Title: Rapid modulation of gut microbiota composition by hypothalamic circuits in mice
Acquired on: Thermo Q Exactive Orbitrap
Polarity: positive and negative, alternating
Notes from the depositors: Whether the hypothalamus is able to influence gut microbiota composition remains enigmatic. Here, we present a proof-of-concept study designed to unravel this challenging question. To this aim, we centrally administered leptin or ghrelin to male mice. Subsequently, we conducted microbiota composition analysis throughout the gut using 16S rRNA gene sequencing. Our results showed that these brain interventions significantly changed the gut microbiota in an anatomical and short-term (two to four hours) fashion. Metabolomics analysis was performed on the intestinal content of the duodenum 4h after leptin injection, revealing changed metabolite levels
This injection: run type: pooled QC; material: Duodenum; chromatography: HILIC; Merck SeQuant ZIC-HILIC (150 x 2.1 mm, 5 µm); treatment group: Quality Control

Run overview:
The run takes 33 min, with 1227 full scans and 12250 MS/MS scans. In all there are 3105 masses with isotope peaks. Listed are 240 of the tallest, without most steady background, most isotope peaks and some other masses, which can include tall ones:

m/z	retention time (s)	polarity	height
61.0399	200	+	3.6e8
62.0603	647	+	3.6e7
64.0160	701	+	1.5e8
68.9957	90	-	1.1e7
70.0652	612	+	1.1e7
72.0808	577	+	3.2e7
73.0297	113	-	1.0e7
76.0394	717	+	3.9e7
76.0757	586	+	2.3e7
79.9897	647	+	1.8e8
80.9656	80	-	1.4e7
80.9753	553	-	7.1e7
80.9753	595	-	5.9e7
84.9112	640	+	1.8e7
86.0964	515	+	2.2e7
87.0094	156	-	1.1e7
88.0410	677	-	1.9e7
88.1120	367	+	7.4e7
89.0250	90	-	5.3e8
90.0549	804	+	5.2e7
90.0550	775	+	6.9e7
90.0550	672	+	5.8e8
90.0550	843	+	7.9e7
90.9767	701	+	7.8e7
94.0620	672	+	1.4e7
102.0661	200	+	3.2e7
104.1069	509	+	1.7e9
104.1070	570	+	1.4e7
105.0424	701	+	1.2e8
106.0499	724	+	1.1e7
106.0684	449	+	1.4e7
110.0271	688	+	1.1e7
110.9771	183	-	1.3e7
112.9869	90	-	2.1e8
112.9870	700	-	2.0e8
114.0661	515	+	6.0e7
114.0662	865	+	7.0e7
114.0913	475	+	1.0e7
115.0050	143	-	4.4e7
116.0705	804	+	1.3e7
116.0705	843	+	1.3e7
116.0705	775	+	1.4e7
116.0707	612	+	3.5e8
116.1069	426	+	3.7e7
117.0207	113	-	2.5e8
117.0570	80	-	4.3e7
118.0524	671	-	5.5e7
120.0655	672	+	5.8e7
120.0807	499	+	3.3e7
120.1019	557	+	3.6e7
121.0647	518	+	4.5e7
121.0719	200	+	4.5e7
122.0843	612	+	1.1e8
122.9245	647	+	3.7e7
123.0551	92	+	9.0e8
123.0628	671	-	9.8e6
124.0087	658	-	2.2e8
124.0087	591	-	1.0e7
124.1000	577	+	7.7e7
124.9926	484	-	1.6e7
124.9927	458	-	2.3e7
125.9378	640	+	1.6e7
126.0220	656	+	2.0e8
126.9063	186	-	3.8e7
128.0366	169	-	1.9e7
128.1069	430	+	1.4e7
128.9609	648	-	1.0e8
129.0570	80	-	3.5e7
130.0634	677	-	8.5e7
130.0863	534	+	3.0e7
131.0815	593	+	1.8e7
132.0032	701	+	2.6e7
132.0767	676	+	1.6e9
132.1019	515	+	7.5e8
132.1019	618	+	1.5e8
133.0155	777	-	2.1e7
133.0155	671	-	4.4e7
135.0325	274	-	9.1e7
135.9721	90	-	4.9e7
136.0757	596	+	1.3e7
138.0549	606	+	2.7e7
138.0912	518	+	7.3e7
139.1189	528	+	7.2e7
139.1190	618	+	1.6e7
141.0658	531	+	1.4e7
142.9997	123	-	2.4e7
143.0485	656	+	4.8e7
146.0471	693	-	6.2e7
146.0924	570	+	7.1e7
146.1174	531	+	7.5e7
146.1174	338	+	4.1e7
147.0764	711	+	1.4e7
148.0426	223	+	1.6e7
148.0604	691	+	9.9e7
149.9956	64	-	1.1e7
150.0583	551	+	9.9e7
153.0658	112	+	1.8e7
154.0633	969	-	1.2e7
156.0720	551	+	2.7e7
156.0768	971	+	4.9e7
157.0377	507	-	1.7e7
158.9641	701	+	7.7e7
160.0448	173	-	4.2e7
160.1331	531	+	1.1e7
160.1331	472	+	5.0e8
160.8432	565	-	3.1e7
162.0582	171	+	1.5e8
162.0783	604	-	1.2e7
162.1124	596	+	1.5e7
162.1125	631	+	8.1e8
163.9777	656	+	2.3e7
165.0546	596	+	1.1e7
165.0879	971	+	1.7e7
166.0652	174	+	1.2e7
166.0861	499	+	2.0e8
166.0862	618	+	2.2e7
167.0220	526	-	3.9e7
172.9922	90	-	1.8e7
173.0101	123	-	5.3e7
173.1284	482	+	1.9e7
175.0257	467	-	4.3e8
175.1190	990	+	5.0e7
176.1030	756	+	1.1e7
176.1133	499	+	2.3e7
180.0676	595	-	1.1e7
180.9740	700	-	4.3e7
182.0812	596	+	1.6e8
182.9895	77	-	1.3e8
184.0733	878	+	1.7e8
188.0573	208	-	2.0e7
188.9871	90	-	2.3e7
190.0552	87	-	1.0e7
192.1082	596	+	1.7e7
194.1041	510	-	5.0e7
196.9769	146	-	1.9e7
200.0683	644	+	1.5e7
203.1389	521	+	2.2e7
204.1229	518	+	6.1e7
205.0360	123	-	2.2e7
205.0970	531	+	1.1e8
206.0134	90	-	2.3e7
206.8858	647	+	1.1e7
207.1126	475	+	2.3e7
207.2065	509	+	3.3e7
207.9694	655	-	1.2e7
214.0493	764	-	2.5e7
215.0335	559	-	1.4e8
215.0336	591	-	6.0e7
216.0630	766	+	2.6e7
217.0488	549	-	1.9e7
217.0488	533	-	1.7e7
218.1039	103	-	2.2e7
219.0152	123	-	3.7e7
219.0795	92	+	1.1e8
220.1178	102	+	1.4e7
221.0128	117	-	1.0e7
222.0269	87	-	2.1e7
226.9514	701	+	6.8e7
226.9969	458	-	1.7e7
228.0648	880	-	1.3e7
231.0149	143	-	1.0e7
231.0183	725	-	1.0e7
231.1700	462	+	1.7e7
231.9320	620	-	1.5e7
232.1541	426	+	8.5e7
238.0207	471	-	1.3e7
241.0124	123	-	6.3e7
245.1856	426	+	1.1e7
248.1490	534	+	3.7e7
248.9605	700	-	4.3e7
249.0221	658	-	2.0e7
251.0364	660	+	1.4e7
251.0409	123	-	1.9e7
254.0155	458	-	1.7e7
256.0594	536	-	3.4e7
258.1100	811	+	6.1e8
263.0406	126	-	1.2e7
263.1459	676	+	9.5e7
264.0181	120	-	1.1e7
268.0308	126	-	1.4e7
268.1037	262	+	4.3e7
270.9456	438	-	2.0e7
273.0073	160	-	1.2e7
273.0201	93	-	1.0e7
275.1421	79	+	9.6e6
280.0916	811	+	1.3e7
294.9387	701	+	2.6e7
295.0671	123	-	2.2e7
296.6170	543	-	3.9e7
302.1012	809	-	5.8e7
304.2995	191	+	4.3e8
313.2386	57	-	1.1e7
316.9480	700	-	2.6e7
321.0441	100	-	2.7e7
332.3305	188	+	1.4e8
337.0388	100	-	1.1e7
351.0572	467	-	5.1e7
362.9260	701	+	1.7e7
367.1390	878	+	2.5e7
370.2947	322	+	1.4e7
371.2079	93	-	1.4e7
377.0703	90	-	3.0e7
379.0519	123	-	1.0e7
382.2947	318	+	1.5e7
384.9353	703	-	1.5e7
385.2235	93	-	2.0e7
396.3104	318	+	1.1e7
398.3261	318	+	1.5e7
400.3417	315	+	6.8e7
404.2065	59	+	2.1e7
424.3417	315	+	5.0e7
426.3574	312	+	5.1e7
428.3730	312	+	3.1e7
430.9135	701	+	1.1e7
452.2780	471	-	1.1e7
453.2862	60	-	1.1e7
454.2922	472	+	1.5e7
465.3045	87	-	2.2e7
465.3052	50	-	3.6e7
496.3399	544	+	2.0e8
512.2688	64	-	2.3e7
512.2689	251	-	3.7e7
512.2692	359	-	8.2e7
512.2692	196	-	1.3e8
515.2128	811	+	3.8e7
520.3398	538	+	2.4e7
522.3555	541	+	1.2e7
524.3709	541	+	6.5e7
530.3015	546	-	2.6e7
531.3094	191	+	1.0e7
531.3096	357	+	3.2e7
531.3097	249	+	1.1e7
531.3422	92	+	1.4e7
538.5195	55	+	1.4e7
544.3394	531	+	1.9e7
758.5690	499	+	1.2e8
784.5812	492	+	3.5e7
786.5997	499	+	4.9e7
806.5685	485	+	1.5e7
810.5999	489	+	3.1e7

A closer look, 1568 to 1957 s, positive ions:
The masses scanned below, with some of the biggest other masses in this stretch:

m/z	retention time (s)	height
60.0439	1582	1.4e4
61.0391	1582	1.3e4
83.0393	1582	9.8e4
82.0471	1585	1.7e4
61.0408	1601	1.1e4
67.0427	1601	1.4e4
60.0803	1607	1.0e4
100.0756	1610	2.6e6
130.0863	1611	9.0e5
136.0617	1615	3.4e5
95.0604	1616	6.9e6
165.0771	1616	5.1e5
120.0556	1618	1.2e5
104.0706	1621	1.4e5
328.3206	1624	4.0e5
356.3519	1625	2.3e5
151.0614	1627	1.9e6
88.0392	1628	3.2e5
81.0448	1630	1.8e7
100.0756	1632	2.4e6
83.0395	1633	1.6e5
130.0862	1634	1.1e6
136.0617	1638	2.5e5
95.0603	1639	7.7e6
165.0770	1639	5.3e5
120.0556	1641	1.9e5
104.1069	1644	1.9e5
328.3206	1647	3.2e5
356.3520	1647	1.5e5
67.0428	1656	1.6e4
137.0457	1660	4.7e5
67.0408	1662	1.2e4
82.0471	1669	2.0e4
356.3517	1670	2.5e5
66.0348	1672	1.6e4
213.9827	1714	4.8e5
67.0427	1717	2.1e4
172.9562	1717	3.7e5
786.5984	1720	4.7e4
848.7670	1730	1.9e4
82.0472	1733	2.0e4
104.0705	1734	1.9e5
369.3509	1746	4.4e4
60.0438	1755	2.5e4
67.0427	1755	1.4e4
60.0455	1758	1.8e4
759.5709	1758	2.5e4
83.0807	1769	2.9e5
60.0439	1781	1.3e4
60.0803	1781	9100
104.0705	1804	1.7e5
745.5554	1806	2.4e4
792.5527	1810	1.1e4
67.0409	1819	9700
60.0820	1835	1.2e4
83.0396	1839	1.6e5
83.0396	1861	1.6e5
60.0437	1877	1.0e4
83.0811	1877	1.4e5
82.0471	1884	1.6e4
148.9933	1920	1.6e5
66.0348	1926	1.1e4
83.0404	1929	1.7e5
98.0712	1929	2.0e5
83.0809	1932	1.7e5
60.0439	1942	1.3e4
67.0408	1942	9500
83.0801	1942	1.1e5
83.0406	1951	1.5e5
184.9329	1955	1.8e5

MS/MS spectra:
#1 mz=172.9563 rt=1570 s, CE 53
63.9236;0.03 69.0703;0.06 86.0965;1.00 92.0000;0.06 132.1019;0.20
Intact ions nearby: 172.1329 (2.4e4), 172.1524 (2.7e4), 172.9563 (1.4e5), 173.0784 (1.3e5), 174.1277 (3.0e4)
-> No formula scored well. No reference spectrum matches. The spectrum may be mixed.

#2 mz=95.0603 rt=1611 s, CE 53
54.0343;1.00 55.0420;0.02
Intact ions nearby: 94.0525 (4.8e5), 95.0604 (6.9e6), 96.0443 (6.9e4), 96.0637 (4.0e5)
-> The ion is C5H7N2+. Estimated probability 1.00.
Peak formulas, by exact mass:
- 54.0343 C3H4N+

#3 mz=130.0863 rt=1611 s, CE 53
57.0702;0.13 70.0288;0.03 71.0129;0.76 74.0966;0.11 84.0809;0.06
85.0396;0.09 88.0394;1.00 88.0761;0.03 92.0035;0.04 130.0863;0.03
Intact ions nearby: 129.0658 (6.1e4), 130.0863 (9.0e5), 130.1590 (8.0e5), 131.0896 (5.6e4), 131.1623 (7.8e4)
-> C6H12NO2+; most likely C6H11NO2 as [M+H]+. No structure assigned. Estimated probability 0.95.
Possible structures for C6H11NO2 [M+H]+ (probability):
- 0.09 CC(C)NC(=O)C=CO (in silico)
- 0.03 3-propoxyprop-2-enamide, CCCOC=CC(N)=O
- 0.03 3-hydroxy-N-propylprop-2-enamide, CCCNC(=O)C=CO
- 0.85 not listed
Peak formulas, by exact mass:
- 57.0702 C4H9+
- 71.0129 C3H3O2+
- 74.0966 C4H12N+
- 84.0809 C5H10N+
- 88.0394 C3H6NO2+
- 130.0863 C6H12NO2+ (precursor)

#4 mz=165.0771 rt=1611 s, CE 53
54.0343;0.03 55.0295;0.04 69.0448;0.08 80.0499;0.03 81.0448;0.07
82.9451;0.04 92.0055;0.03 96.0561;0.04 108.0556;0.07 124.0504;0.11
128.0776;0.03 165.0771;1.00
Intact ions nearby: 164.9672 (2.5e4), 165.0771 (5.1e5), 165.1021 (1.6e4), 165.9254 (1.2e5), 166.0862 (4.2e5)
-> The ion is C7H9N4O+. Estimated probability 1.00.
Peak formulas, by exact mass:
- 54.0343 C3H4N+
- 55.0295 C2H3N2+
- 69.0448 C3H5N2+
- 80.0499 C5H6N+
- 81.0448 C4H5N2+
- 96.0561 C4H6N3+
- 108.0556 C5H6N3+
- 124.0504 C5H6N3O+
- 165.0771 C7H9N4O+ (precursor)

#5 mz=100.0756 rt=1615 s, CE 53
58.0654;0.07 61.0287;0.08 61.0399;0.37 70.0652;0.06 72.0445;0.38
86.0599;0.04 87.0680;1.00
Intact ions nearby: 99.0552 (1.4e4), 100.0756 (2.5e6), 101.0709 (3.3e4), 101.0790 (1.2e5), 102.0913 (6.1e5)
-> The ion is C5H10NO+. Estimated probability 0.90.
Peak formulas, by exact mass:
- 58.0654 C3H8N+
- 70.0652 C4H8N+
- 72.0445 C3H6NO+

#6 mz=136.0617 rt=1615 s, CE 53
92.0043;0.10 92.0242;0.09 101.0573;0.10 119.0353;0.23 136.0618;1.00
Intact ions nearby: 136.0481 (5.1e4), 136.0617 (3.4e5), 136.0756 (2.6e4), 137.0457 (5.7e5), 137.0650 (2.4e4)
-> The ion is C5H6N5+. Estimated probability 1.00. Likely class: Imidazopyrimidines.
Peak formulas, by exact mass:
- 92.0242 C4H2N3+
- 119.0353 C5H3N4+
- 136.0618 C5H6N5+ (precursor)

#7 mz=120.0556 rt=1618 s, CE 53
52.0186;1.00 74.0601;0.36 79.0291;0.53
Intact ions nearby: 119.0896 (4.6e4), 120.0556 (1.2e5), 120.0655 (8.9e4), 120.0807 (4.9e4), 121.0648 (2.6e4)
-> The ion is C6H6N3+. Estimated probability 0.99.
Peak formulas, by exact mass:
- 52.0186 C3H2N+
- 79.0291 C4H3N2+

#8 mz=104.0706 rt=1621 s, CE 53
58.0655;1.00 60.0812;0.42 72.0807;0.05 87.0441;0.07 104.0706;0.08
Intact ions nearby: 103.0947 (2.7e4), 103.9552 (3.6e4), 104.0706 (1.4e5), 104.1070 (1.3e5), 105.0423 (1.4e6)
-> C4H10NO2+; most likely C4H9NO2 as [M+H]+. No structure assigned. Estimated probability 0.98.
Possible structures for C4H9NO2 [M+H]+ (probability):
- 0.14 2-aminobutyric acid, CCC(N)C(=O)O
- 0.86 not listed
Peak formulas, by exact mass:
- 58.0655 C3H8N+
- 60.0812 C3H10N+
- 87.0441 C4H7O2+
- 104.0706 C4H10NO2+ (precursor)

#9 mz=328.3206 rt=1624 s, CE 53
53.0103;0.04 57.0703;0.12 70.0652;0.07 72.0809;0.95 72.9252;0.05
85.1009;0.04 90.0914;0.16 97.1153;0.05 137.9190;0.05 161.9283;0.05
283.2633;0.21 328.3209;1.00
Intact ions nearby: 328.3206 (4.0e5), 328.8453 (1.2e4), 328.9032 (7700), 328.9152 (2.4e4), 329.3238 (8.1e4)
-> C20H42NO2+; most likely C20H41NO2 as [M+H]+. No structure assigned. Estimated probability 0.97.
Possible structures for C20H41NO2 [M+H]+ (probability):
- 0.16 2-(dimethylamino)ethyl hexadecanoate, CCCCCCCCCCCCCCCC(=O)OCCN(C)C
- 0.09 1-(dimethylamino)ethyl hexadecanoate, CCCCCCCCCCCCCCCC(=O)OC(C)N(C)C
- 0.75 not listed
Peak formulas, by exact mass:
- 57.0703 C4H9+
- 70.0652 C4H8N+
- 72.0809 C4H10N+
- 85.1009 C6H13+
- 90.0914 C4H12NO+
- 283.2633 C18H35O2+
- 328.3209 C20H42NO2+ (precursor)

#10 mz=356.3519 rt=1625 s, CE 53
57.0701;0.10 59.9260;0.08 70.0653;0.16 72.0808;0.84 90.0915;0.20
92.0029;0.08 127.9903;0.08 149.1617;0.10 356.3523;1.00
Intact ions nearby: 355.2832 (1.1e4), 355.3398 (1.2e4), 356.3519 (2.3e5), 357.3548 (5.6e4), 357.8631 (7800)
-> C22H46NO2+; most likely C22H45NO2 as [M+H]+. No structure assigned. Estimated probability 0.96.
Possible structures for C22H45NO2 [M+H]+ (probability):
- 0.28 2-(dimethylamino)ethyl octadecanoate, CCCCCCCCCCCCCCCCCC(=O)OCCN(C)C
- 0.04 1-(dimethylamino)ethyl octadecanoate, CCCCCCCCCCCCCCCCCC(=O)OC(C)N(C)C
- 0.68 not listed
Peak formulas, by exact mass:
- 57.0701 C4H9+
- 70.0653 C4H8N+
- 72.0808 C4H10N+
- 90.0915 C4H12NO+
- 356.3523 C22H46NO2+ (precursor)

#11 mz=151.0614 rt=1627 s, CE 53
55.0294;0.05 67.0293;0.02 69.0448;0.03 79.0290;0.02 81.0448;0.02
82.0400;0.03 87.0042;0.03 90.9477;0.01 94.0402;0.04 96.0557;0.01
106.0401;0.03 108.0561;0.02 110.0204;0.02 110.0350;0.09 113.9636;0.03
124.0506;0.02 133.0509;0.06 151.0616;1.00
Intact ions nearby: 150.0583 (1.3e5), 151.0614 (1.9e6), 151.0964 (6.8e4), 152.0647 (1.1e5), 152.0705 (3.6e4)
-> The ion is C6H7N4O+. Estimated probability 1.00.
Peak formulas, by exact mass:
- 55.0294 C2H3N2+
- 67.0293 C3H3N2+
- 69.0448 C3H5N2+
- 79.0290 C4H3N2+
- 81.0448 C4H5N2+
- 82.0400 C3H4N3+
- 94.0402 C4H4N3+
- 96.0557 C4H6N3+
- 106.0401 C5H4N3+
- 108.0561 C5H6N3+
- 110.0350 C4H4N3O+
- 124.0506 C5H6N3O+
- 133.0509 C6H5N4+
- 151.0616 C6H7N4O+ (precursor)

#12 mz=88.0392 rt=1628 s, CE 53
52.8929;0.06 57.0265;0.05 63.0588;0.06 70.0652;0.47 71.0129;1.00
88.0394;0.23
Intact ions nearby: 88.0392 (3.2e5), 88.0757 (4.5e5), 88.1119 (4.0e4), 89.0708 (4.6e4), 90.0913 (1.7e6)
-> The ion is C3H6NO2+. Estimated probability 1.00.
Peak formulas, by exact mass:
- 71.0129 C3H3O2+
- 88.0394 C3H6NO2+ (precursor)

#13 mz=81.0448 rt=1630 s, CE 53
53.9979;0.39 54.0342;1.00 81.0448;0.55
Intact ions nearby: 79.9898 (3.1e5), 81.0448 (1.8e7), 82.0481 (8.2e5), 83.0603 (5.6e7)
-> C4H5N2+; most likely C4H4N2 as [M+H]+. No structure assigned. Estimated probability 0.90.
Peak formulas, by exact mass:
- 54.0342 C3H4N+
- 81.0448 C4H5N2+ (precursor)

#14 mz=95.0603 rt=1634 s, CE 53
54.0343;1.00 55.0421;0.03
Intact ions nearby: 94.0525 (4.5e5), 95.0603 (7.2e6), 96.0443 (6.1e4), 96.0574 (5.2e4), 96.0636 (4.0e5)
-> The ion is C5H7N2+. Estimated probability 1.00.
Peak formulas, by exact mass:
- 54.0343 C3H4N+

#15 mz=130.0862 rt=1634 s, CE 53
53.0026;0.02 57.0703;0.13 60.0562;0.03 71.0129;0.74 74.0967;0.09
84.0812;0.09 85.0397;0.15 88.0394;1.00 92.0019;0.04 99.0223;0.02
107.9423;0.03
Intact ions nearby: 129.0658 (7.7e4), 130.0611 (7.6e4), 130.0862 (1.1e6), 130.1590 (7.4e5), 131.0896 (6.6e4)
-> C6H12NO2+; most likely C6H11NO2 as [M+H]+. No structure assigned. Estimated probability 0.95.
Possible structures for C6H11NO2 [M+H]+ (probability):
- 0.09 CC(C)NC(=O)C=CO (in silico)
- 0.03 3-propoxyprop-2-enamide, CCCOC=CC(N)=O
- 0.03 3-hydroxy-N-propylprop-2-enamide, CCCNC(=O)C=CO
- 0.85 not listed
Peak formulas, by exact mass:
- 57.0703 C4H9+
- 71.0129 C3H3O2+
- 74.0967 C4H12N+
- 84.0812 C5H10N+
- 88.0394 C3H6NO2+

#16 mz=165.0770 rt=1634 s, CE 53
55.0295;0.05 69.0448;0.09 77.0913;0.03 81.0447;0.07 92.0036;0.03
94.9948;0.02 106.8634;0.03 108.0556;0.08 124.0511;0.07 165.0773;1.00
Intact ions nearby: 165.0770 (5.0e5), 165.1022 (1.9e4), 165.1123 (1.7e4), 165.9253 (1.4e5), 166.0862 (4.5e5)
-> The ion is C7H9N4O+. Estimated probability 1.00.
Peak formulas, by exact mass:
- 55.0295 C2H3N2+
- 69.0448 C3H5N2+
- 81.0447 C4H5N2+
- 108.0556 C5H6N3+
- 124.0511 C5H6N3O+
- 165.0773 C7H9N4O+ (precursor)

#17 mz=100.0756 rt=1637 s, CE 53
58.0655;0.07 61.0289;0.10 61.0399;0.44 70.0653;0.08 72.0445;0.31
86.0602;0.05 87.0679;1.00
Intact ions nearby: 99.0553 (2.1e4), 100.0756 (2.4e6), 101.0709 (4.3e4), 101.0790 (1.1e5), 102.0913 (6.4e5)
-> The ion is C5H10NO+. Estimated probability 0.90.
Peak formulas, by exact mass:
- 58.0655 C3H8N+
- 70.0653 C4H8N+
- 72.0445 C3H6NO+
- 86.0602 C4H8NO+

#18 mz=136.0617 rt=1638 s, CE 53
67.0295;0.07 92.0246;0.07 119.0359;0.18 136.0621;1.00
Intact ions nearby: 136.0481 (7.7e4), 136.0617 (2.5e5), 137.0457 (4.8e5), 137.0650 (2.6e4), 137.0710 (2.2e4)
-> The ion is C5H6N5+. Estimated probability 1.00.
Peak formulas, by exact mass:
- 67.0295 C3H3N2+
- 92.0246 C4H2N3+
- 119.0359 C5H3N4+
- 136.0621 C5H6N5+ (precursor)

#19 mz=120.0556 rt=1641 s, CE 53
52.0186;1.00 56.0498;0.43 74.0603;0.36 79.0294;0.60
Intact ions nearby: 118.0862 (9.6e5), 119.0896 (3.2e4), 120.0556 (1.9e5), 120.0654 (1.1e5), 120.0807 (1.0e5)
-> The ion is C6H6N3+. Estimated probability 0.99.
Peak formulas, by exact mass:
- 52.0186 C3H2N+
- 79.0294 C4H3N2+

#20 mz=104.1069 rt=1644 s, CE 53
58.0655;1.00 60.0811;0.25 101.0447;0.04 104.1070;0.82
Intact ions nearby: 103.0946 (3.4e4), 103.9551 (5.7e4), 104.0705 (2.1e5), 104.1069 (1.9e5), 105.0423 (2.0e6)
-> The ion is C5H14NO+. Estimated probability 1.00.
Peak formulas, by exact mass:
- 58.0655 C3H8N+
- 60.0811 C3H10N+
- 104.1070 C5H14NO+ (precursor)

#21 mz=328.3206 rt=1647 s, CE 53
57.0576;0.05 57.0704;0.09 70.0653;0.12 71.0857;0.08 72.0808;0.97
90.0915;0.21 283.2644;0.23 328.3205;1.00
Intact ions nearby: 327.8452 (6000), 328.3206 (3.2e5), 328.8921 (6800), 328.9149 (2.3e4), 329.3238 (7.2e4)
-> C20H42NO2+; most likely C20H41NO2 as [M+H]+. No structure assigned. Estimated probability 0.98.
Possible structures for C20H41NO2 [M+H]+ (probability):
- 0.16 2-(dimethylamino)ethyl hexadecanoate, CCCCCCCCCCCCCCCC(=O)OCCN(C)C
- 0.09 1-(dimethylamino)ethyl hexadecanoate, CCCCCCCCCCCCCCCC(=O)OC(C)N(C)C
- 0.75 not listed
Peak formulas, by exact mass:
- 57.0704 C4H9+
- 70.0653 C4H8N+
- 71.0857 C5H11+
- 72.0808 C4H10N+
- 90.0915 C4H12NO+
- 283.2644 C18H35O2+
- 328.3205 C20H42NO2+ (precursor)

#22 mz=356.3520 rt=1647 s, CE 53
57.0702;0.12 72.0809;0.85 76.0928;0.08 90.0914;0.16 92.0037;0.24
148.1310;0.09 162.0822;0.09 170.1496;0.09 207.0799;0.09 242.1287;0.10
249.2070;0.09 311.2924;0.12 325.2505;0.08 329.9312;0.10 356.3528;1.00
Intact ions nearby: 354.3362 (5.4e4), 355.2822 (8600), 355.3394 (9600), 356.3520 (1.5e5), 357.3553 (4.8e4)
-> C22H46NO2+; most likely C22H45NO2 as [M+H]+. No structure assigned. This scan alone may not settle the call. Estimated probability 0.85.
Possible structures for C22H45NO2 [M+H]+ (probability):
- 0.15 2-(dimethylamino)ethyl octadecanoate, CCCCCCCCCCCCCCCCCC(=O)OCCN(C)C
- 0.85 not listed
Peak formulas, by exact mass:
- 57.0702 C4H9+
- 72.0809 C4H10N+
- 90.0914 C4H12NO+
- 356.3528 C22H46NO2+ (precursor)

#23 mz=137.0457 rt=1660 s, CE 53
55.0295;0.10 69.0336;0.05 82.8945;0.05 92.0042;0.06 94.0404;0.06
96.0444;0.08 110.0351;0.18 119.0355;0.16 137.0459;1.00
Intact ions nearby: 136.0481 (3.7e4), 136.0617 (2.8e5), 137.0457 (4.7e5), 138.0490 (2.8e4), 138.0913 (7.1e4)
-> [M+H]+ of C5H4N4O, probably Hypoxanthine, Oc1ncnc2nc[nH]c12. Estimated probability 0.77.
Possible structures for C5H4N4O [M+H]+ (probability):
- 0.77 Hypoxanthine, Oc1ncnc2nc[nH]c12
- 0.05 Allopurinol, Oc1ncnc2n[nH]cc12
- 0.18 not listed
Peak formulas, by exact mass:
- 55.0295 C2H3N2+
- 94.0404 C4H4N3+
- 110.0351 C4H4N3O+
- 119.0355 C5H3N4+
- 137.0459 C5H5N4O+ (precursor)

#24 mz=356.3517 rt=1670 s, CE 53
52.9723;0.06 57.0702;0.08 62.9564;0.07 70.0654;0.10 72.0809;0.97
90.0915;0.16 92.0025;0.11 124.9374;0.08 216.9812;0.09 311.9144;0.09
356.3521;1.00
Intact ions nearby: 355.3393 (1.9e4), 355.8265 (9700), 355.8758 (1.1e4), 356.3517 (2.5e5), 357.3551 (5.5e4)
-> C22H46NO2+; most likely C22H45NO2 as [M+H]+. No structure assigned. Estimated probability 0.88.
Possible structures for C22H45NO2 [M+H]+ (probability):
- 0.21 2-(dimethylamino)ethyl octadecanoate, CCCCCCCCCCCCCCCCCC(=O)OCCN(C)C
- 0.79 not listed
Peak formulas, by exact mass:
- 57.0702 C4H9+
- 70.0654 C4H8N+
- 72.0809 C4H10N+
- 90.0915 C4H12NO+
- 356.3521 C22H46NO2+ (precursor)

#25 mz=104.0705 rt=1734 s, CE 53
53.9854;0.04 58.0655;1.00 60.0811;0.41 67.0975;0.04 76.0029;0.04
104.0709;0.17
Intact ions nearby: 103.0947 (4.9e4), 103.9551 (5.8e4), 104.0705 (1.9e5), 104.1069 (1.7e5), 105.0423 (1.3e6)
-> C4H10NO2+; most likely C4H9NO2 as [M+H]+. No structure assigned. Estimated probability 0.77. The spectrum may be mixed.
Possible structures for C4H9NO2 [M+H]+ (probability):
- 0.27 Dimethylglycine, CN(C)CC(=O)O
- 0.05 N-Ethylglycine, CCNCC(=O)O
- 0.03 3-amino-1-hydroxybutan-2-one, CC(N)C(=O)CO
- 0.65 not listed
Peak formulas, by exact mass:
- 58.0655 C3H8N+
- 60.0811 C3H10N+
- 104.0709 C4H10NO2+ (precursor)

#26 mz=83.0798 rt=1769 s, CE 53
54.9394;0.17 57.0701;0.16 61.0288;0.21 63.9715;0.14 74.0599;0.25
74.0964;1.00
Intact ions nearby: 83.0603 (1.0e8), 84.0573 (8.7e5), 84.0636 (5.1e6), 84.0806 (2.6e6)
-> No formula scored well. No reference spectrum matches. The spectrum may be mixed.

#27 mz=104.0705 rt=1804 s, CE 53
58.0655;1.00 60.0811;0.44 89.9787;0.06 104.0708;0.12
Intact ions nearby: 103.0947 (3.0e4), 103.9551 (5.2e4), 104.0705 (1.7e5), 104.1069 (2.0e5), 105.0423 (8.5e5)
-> C4H10NO2+; most likely C4H9NO2 as [M+H]+. No structure assigned. Estimated probability 0.77. Likely class: Carboxylic acids and derivatives. The spectrum may be mixed.
Possible structures for C4H9NO2 [M+H]+ (probability):
- 0.27 Dimethylglycine, CN(C)CC(=O)O
- 0.05 N-Ethylglycine, CCNCC(=O)O
- 0.68 not listed
Peak formulas, by exact mass:
- 58.0655 C3H8N+
- 60.0811 C3H10N+
- 104.0708 C4H10NO2+ (precursor)

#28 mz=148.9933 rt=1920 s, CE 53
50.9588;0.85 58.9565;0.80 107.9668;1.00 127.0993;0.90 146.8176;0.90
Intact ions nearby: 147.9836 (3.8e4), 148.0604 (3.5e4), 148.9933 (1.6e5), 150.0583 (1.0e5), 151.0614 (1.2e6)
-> Likely inorganic or metal-containing ion. Estimated probability 0.65.

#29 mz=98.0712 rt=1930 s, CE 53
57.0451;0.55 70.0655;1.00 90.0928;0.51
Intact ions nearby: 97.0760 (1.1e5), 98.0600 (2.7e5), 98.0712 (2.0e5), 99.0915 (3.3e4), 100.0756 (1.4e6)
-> The ion is C4H8N3+. The spectrum may be mixed.

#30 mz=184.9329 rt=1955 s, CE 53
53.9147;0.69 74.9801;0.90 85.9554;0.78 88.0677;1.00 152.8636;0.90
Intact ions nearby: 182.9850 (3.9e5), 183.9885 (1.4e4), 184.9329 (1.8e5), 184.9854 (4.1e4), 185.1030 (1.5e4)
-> Likely inorganic or metal-containing ion. Estimated probability 0.65.

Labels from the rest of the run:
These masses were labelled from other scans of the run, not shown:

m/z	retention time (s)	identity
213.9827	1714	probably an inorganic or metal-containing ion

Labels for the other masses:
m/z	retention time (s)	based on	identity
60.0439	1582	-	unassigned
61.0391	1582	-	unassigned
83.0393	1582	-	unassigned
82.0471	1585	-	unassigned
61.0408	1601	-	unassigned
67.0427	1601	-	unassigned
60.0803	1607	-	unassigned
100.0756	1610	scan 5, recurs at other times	C5H10NO+ (perhaps background, or a peak's tail)
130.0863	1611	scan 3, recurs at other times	probably C6H11NO2 [M+H]+ (perhaps background, or a peak's tail)
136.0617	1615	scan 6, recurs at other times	C5H6N5+ (perhaps background, or a peak's tail)
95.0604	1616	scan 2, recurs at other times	C5H7N2+ (perhaps background, or a peak's tail)
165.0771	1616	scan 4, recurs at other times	C7H9N4O+ (perhaps background, or a peak's tail)
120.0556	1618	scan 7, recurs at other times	C6H6N3+ (perhaps background, or a peak's tail)
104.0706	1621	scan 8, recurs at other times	probably C4H9NO2 [M+H]+ (perhaps background, or a peak's tail)
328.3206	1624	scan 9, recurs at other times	probably C20H41NO2 [M+H]+ (perhaps background, or a peak's tail)
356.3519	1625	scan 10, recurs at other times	probably C22H45NO2 [M+H]+ (perhaps background, or a peak's tail)
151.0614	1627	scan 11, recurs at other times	C6H7N4O+ (perhaps background, or a peak's tail)
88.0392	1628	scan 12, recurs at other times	C3H6NO2+ (perhaps background, or a peak's tail)
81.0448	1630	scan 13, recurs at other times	probably C4H4N2 [M+H]+ (perhaps background, or a peak's tail)
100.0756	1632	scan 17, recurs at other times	C5H10NO+ (perhaps background, or a peak's tail)
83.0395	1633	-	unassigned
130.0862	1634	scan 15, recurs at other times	probably C6H11NO2 [M+H]+ (perhaps background, or a peak's tail)
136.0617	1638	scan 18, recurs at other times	C5H6N5+ (perhaps background, or a peak's tail)
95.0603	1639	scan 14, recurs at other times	C5H7N2+ (perhaps background, or a peak's tail)
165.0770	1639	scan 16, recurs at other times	C7H9N4O+ (perhaps background, or a peak's tail)
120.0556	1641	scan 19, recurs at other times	C6H6N3+ (perhaps background, or a peak's tail)
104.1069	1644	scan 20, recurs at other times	C5H14NO+ (perhaps background, or a peak's tail)
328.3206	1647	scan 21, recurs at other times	probably C20H41NO2 [M+H]+ (perhaps background, or a peak's tail)
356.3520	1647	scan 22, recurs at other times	probably C22H45NO2 [M+H]+ (perhaps background, or a peak's tail)
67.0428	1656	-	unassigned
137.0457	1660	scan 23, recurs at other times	likely Hypoxanthine, C5H4N4O [M+H]+ (perhaps background, or a peak's tail)
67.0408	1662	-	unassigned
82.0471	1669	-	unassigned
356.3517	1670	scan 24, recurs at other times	probably C22H45NO2 [M+H]+ (perhaps background, or a peak's tail)
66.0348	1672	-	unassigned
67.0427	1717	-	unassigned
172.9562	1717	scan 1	unassigned
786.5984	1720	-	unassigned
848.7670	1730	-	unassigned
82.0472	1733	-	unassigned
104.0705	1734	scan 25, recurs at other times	probably C4H9NO2 [M+H]+ (the spectrum may be mixed) (perhaps background, or a peak's tail)
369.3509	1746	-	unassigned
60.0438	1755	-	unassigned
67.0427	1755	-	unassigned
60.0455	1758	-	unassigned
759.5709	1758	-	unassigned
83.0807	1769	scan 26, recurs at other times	unassigned (perhaps background, or a peak's tail)
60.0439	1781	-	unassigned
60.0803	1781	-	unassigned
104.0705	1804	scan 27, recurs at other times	probably C4H9NO2 [M+H]+ (the spectrum may be mixed) (perhaps background, or a peak's tail)
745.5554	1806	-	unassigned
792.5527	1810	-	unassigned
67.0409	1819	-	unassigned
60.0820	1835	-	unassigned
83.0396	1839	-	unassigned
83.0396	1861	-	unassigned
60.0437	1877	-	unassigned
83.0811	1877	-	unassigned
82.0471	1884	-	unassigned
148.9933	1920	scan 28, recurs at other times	probably an inorganic or metal-containing ion (perhaps background, or a peak's tail)
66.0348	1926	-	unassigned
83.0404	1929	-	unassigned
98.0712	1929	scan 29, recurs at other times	probably C4H8N3+ (the spectrum may be mixed) (perhaps background, or a peak's tail)
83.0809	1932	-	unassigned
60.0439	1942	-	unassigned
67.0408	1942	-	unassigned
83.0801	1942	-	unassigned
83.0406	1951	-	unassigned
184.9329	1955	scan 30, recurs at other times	probably an inorganic or metal-containing ion (perhaps background, or a peak's tail)